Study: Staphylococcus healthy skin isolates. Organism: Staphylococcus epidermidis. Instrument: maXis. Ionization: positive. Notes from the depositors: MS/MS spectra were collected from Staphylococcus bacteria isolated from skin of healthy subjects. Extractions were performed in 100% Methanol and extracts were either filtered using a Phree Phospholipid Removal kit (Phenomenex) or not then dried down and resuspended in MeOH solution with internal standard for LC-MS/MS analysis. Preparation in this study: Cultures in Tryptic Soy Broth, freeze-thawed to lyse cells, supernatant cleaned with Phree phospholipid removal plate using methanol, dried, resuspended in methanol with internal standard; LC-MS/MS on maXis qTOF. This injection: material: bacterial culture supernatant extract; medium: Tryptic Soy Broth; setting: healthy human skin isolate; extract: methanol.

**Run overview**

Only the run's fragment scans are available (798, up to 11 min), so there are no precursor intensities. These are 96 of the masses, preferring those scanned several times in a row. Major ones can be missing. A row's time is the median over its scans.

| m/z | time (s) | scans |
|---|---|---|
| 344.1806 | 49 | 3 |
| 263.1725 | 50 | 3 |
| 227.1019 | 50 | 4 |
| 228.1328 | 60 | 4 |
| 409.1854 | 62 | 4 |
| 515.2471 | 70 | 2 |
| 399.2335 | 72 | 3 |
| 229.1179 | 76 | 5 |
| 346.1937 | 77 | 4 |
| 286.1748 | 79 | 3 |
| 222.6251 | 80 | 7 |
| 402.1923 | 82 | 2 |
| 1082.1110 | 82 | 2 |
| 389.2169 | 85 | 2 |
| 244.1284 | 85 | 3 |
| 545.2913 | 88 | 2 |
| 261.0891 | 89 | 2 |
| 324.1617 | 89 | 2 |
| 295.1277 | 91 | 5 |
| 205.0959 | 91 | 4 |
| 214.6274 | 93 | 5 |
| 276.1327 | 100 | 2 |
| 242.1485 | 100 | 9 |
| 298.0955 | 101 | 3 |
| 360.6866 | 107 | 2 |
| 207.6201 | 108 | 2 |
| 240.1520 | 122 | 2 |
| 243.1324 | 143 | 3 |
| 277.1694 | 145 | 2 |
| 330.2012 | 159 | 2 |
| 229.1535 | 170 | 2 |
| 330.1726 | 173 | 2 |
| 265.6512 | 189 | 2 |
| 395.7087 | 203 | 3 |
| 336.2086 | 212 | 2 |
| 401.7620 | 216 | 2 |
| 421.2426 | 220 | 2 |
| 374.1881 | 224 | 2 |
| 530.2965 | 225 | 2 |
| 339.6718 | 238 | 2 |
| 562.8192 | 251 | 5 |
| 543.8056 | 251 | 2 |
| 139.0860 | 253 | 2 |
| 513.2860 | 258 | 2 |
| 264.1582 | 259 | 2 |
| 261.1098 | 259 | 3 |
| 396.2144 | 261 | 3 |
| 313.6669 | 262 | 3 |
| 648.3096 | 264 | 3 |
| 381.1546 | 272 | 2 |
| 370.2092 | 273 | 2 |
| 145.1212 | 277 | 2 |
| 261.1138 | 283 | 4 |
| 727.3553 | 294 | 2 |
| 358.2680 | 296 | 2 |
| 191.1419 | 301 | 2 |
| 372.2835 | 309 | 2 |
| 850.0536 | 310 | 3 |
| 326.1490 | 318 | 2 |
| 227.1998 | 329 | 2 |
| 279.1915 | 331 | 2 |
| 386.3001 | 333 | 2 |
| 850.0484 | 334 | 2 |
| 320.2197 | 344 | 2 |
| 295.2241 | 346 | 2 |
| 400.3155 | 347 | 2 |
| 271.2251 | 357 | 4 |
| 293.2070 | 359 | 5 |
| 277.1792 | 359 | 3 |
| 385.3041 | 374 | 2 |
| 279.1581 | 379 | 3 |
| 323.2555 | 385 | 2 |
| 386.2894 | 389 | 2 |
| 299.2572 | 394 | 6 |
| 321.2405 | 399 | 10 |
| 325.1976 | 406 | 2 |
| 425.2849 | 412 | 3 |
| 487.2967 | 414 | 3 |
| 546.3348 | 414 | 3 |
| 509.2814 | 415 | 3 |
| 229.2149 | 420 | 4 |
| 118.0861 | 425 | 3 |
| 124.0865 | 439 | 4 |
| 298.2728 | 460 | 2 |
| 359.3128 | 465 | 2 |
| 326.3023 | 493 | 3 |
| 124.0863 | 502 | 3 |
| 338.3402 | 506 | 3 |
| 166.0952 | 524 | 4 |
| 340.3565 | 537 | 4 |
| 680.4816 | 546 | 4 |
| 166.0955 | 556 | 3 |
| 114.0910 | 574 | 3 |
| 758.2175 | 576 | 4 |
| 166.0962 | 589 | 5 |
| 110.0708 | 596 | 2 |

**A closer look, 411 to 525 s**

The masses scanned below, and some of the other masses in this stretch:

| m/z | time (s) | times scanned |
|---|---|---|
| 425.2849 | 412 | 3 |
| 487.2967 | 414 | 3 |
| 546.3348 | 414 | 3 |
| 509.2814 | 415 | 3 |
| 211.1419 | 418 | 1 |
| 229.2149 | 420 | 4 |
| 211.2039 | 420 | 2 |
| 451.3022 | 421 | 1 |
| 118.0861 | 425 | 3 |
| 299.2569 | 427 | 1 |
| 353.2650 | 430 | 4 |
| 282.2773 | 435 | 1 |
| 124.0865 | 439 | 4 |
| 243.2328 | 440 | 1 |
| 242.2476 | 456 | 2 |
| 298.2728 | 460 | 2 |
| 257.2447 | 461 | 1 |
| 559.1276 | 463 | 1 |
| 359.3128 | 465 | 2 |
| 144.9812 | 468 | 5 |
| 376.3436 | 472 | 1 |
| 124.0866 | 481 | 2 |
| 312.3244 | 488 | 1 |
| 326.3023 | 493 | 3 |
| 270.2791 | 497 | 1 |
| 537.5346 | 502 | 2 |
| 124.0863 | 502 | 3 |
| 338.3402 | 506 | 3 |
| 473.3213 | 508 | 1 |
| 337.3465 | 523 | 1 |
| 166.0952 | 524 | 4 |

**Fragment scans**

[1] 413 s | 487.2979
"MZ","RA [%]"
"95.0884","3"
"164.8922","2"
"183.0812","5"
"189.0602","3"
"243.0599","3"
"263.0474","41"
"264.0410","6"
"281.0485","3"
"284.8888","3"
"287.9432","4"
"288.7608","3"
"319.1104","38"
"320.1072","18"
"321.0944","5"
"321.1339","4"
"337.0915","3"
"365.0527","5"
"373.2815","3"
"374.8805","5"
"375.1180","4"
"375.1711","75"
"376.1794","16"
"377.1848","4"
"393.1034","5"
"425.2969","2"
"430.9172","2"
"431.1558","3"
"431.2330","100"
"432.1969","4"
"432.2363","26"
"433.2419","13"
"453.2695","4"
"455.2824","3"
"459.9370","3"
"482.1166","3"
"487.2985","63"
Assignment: Tentatively CC(C)(C)c1cc2c(c(C(C)(C)C)c1)OP(=O)(O)Oc1c(cc(C(C)(C)C)cc1C(C)(C)C)C2 (C29H43O4P, [M+H]+). Likely class: Organic phosphoric acids and derivatives.
Candidates for C29H43O4P [M+H]+, with the chance of each: CC(C)(C)c1cc2c(c(C(C)(C)C)c1)OP(=O)(O)Oc1c(cc(C(C)(C)C)cc1C(C)(C)C)C2 (54%); COP1(=O)Oc2c(cc(C(C)(C)C)cc2C(C)(C)C)-c2cc(C(C)(C)C)cc(C(C)(C)C)c2O1 (3%); CC(C)(C)c1cc(C(C)(C)C)c2cc1Cc1cc(c(C(C)(C)C)cc1C(C)(C)C)OP(=O)(O)O2 (3%); other (40%)
Peaks: 487.2985 C29H44O4P+ precursor; 431.2330 C25H36O4P+ loss of C4H8; 375.1711 C21H28O4P+; 319.1104 C17H20O4P+; 183.0812 C13H11O+

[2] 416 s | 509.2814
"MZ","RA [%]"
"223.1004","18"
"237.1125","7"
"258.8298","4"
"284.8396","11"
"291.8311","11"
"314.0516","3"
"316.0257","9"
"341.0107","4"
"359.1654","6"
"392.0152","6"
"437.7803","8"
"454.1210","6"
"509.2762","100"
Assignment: Appears at about the same time as scan 1, and the two masses fit one molecule, C29H43O4P, as [M+H]+ there and [M+Na]+ here. So this ion is probably C29H43NaO4P+.

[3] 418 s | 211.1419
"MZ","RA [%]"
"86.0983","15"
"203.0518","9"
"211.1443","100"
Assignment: The ion is C11H19N2O2+. A better scan would help confirm this.

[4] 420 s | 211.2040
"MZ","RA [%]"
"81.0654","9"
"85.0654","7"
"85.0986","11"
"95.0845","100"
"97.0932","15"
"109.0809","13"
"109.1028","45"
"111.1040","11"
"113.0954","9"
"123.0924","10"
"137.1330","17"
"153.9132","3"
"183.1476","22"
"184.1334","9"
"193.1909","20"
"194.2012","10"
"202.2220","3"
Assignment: Ion formula probably C14H27O+.
Candidates for C14H26O [M+H]+, with the chance of each: Sandalore, CC1=CCC(CCC(C)C(C)O)C1(C)C (18%); CC1=CCCC(C)(C)C1CCCC(C)O (in silico) (3%); other (79%)
Peaks: 137.1330 C10H17+ loss of C4H10O; 113.0954 C7H13O+ loss of C7H14; 109.1028 C8H13+; 95.0845 C7H11+; 85.0654 C5H9O+

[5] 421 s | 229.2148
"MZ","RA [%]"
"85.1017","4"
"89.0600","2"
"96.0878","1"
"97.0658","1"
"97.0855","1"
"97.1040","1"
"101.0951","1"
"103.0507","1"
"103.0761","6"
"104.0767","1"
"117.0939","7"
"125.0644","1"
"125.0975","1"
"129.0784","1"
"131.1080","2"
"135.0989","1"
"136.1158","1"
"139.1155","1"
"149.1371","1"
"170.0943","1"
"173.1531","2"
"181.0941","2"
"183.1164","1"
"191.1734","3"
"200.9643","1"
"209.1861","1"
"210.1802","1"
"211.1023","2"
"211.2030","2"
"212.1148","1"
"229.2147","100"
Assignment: Likely formula C14H28O2 ([M+H]+, ion C14H29O2+).

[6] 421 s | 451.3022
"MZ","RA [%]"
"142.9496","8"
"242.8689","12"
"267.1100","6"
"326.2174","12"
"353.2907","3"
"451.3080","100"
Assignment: Ion formula probably C24H44NaO6+. This ion alone may not settle the call.

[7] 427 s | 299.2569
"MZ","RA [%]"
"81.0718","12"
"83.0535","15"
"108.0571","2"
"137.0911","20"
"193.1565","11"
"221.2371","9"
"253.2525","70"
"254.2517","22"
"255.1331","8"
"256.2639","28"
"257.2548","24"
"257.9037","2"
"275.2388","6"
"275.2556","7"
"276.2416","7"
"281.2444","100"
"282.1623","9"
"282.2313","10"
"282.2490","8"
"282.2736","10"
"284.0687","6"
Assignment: Likely formula C18H34O3 ([M+H]+, ion C18H35O3+).
Peaks: 281.2444 C18H33O2+ loss of H2O; 253.2525 C17H33O+ loss of CH2O2

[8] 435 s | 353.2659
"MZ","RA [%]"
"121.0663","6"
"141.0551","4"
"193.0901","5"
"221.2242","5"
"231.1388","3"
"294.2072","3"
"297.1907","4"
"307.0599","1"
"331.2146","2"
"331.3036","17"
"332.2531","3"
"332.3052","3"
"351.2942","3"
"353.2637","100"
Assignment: The ion is C19H38NaO4+. This ion alone may not settle the call.

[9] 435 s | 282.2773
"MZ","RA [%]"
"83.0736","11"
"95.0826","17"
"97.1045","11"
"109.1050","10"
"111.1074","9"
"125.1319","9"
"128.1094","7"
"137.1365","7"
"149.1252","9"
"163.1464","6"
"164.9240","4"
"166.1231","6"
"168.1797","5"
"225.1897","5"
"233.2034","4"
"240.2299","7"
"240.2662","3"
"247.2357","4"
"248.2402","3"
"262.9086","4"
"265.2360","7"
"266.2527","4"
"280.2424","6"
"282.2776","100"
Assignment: Ion formula probably C18H36NO+. A better scan would help confirm this.

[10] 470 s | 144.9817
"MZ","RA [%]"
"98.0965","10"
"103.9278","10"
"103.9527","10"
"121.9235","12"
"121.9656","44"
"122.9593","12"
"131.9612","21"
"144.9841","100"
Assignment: Ion formula probably C5H2N2NaS+. A better scan would help confirm this.

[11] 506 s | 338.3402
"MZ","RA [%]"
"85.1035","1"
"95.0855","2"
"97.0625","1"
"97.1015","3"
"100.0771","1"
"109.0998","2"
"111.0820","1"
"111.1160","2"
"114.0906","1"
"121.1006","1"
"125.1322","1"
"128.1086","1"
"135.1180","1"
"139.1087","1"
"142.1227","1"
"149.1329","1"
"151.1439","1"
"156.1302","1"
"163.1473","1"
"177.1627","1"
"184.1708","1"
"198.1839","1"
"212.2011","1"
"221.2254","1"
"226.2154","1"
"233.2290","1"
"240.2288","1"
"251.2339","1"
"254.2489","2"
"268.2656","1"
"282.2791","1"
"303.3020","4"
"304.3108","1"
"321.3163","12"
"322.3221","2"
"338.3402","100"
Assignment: [M+H]+ of FA 22:1 amide, C22H43NO; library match, given at the level the spectrum supports.
Peaks: 338.3402 C22H44NO+ precursor; 321.3163 C22H41O+ loss of NH3; 303.3020 C22H39+ loss of H2O + NH3; 282.2791 C18H36NO+ loss of C4H8; 268.2656 C17H34NO+ loss of C5H10; 254.2489 C16H32NO+ loss of C6H12; 226.2154 C14H28NO+; 212.2011 C13H26NO+; 198.1839 C12H24NO+; 184.1708 C11H22NO+; 177.1627 C13H21+; 163.1473 C12H19+; 149.1329 C11H17+; 142.1227 C8H16NO+; 135.1180 C10H15+; 128.1086 C7H14NO+; 125.1322 C9H17+; 121.1006 C9H13+; 114.0906 C6H12NO+; 111.1160 C8H15+; 111.0820 C7H11O+; 109.0998 C8H13+; 100.0771 C5H10NO+; 97.1015 C7H13+; 95.0855 C7H11+

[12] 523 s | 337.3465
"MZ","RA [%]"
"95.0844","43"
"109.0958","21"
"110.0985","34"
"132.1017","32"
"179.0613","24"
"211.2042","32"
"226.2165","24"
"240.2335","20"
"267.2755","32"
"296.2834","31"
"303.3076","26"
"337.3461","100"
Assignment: Ion formula probably C23H45O+. This ion alone may not settle the call.

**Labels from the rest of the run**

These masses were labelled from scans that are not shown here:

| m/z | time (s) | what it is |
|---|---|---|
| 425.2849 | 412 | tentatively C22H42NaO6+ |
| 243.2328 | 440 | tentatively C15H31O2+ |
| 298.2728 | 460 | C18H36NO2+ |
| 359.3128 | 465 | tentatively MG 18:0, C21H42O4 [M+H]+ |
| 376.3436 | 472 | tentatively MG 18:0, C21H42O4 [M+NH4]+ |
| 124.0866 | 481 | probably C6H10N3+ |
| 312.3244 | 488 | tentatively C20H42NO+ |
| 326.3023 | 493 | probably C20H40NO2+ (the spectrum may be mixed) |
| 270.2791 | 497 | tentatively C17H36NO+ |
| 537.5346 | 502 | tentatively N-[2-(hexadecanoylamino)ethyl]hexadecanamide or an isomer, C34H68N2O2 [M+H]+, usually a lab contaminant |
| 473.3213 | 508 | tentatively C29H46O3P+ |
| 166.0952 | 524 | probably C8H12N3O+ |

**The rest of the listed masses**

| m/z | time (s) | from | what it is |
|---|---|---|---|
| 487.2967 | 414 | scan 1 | tentatively CC(C)(C)c1cc2c(c(C(C)(C)C)c1)OP(=O)(O)Oc1c(cc(C(C)(C)C)cc1C(C)(C)C)C2, C29H43O4P [M+H]+, usually a lab contaminant |
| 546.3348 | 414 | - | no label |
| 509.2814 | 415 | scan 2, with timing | probably [M+Na]+ of the molecule that gives 487.2967 (C29H43O4P), usually a lab contaminant |
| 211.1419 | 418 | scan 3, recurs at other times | probably C11H19N2O2+ (perhaps background, or a peak's tail) |
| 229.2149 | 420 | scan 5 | probably C14H28O2 [M+H]+ |
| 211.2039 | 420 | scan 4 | tentatively C14H27O+ |
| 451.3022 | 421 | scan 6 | tentatively C24H44NaO6+ |
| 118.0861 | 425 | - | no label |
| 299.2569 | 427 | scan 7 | probably C18H34O3 [M+H]+ |
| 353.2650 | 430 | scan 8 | probably C19H38NaO4+ |
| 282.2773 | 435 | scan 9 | tentatively C18H36NO+ |
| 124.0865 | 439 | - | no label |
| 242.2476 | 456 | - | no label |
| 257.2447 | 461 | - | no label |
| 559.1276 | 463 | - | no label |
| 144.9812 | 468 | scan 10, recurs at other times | tentatively C5H2N2NaS+ (perhaps background, or a peak's tail) |
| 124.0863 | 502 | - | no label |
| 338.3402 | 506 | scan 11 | putatively FA 22:1 amide, C22H43NO [M+H]+, usually a lab contaminant |
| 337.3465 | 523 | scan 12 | tentatively C23H45O+ |

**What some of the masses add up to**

- At 414 s, 2 masses probably come from one molecule, tentatively CC(C)(C)c1cc2c(c(C(C)(C)C)c1)OP(=O)(O)Oc1c(cc(C(C)(C)C)cc1C(C)(C)C)C2 (C29H43O4P), usually a lab contaminant: 487.2967 [M+H]+ and 509.2814 [M+Na]+.